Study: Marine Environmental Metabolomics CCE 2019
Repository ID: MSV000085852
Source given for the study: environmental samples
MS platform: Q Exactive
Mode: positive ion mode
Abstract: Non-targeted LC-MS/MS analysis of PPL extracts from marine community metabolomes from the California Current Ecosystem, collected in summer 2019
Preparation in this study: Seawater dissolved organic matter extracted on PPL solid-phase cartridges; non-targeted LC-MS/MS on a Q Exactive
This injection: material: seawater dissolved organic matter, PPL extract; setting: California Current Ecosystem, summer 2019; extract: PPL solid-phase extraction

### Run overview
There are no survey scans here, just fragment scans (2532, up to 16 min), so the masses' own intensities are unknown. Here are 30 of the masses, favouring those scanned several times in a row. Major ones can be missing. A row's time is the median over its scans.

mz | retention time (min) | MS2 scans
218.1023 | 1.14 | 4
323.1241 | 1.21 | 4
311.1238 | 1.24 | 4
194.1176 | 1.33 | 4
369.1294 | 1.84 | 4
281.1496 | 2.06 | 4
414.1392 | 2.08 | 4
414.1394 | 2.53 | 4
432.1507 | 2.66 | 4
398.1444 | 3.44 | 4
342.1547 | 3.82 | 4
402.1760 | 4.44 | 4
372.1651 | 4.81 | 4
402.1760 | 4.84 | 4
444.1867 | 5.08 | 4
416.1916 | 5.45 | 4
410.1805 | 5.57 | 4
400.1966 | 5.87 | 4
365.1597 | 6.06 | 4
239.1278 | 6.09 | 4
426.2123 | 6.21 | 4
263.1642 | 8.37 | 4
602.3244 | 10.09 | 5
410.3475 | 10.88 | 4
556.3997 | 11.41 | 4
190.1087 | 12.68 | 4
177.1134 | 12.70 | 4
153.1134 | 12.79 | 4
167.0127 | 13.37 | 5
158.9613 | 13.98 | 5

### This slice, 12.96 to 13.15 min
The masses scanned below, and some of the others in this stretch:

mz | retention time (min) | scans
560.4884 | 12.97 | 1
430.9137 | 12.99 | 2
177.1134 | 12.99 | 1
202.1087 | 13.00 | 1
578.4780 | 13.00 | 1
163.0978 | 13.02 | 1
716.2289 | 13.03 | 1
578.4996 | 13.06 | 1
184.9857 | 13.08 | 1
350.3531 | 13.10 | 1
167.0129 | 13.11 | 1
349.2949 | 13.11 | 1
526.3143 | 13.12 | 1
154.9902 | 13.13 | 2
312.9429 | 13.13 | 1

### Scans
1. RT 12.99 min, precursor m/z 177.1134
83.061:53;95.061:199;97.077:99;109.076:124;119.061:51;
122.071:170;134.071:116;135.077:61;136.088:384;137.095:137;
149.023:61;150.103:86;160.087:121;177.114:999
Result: The ion is C9H13N4+.
Annotated peaks:
m/z 83.061 C4H7N2+
m/z 95.061 C5H7N2+
m/z 97.077 C5H9N2+
m/z 109.076 C6H9N2+
m/z 119.061 C7H7N2+
m/z 122.071 C6H8N3+
m/z 134.071 C7H8N3+
m/z 136.088 C7H10N3+
m/z 137.095 C7H11N3+•
m/z 150.103 C8H12N3+
m/z 160.087 C9H10N3+
m/z 177.114 C9H13N4+ (precursor)

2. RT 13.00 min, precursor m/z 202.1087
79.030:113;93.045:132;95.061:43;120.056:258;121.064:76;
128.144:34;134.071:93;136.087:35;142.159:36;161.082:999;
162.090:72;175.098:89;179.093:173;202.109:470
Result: The ion is C10H12N5+.
Annotated peaks:
m/z 79.030 C4H3N2+
m/z 93.045 C5H5N2+
m/z 95.061 C5H7N2+
m/z 120.056 C6H6N3+
m/z 134.071 C7H8N3+
m/z 161.082 C8H9N4+
m/z 175.098 C9H11N4+
m/z 202.109 C10H12N5+ (precursor)

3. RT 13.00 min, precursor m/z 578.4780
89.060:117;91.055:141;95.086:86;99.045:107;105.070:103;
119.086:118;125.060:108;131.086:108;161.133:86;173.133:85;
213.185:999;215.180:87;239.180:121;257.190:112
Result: Best ion formula, uncertain: C35H64NO5+.
Annotated peaks:
m/z 91.055 C7H7+
m/z 95.086 C7H11+
m/z 99.045 C5H7O2+
m/z 105.070 C8H9+
m/z 119.086 C9H11+
m/z 125.060 C7H9O2+
m/z 131.086 C10H11+
m/z 161.133 C12H17+
m/z 173.133 C13H17+
m/z 213.185 C13H25O2+
m/z 215.180 C16H23+
m/z 239.180 C18H23+

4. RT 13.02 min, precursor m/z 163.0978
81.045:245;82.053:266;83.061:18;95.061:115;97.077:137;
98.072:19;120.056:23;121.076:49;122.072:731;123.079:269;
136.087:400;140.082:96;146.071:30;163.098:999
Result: The ion is C8H11N4+.
Annotated peaks:
m/z 81.045 C4H5N2+
m/z 95.061 C5H7N2+
m/z 97.077 C5H9N2+
m/z 121.076 C7H9N2+
m/z 122.072 C6H8N3+
m/z 123.079 C6H9N3+•
m/z 136.087 C7H10N3+
m/z 146.071 C8H8N3+
m/z 163.098 C8H11N4+ (precursor)

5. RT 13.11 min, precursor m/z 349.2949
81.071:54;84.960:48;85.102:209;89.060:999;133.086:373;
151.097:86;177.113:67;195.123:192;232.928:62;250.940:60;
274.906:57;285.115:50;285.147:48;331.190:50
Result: C19H41O5+; most likely C19H40O5 as [M+H]+. No structure assigned. Likely class: Organooxygen compounds.
Annotated peaks:
m/z 81.071 C6H9+
m/z 85.102 C6H13+
m/z 151.097 C6H15O4+
m/z 195.123 C8H19O5+

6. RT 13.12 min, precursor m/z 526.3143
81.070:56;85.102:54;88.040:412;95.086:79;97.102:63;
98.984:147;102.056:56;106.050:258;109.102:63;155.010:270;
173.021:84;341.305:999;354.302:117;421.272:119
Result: The ion is C24H49NO9P+. Likely class: Glycerophospholipids.
Annotated peaks:
m/z 81.070 C6H9+
m/z 85.102 C6H13+
m/z 88.040 C3H6NO2+
m/z 95.086 C7H11+
m/z 97.102 C7H13+
m/z 98.984 H4O4P+
m/z 102.056 C4H8NO2+
m/z 106.050 C3H8NO3+
m/z 109.102 C8H13+
m/z 155.010 C3H8O5P+
m/z 173.021 C3H10O6P+
m/z 354.302 C21H40NO3+
m/z 421.272 C21H42O6P+

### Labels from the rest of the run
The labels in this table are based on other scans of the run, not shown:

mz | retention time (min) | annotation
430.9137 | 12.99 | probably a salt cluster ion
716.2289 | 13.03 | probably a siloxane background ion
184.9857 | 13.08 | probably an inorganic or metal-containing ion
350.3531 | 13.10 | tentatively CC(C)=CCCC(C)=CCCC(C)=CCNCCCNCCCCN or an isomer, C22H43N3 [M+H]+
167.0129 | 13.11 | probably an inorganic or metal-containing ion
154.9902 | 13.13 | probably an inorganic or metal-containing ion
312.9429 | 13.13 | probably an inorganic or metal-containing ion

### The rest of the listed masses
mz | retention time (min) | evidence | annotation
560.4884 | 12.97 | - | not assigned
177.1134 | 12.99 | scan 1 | C9H13N4+
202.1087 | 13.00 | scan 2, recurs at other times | C10H12N5+ (perhaps background, or a peak's tail)
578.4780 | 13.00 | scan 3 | tentatively C35H64NO5+
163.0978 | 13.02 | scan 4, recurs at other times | C8H11N4+ (perhaps background, or a peak's tail)
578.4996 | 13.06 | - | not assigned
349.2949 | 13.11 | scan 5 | probably C19H40O5 [M+H]+
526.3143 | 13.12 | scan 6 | C24H49NO9P+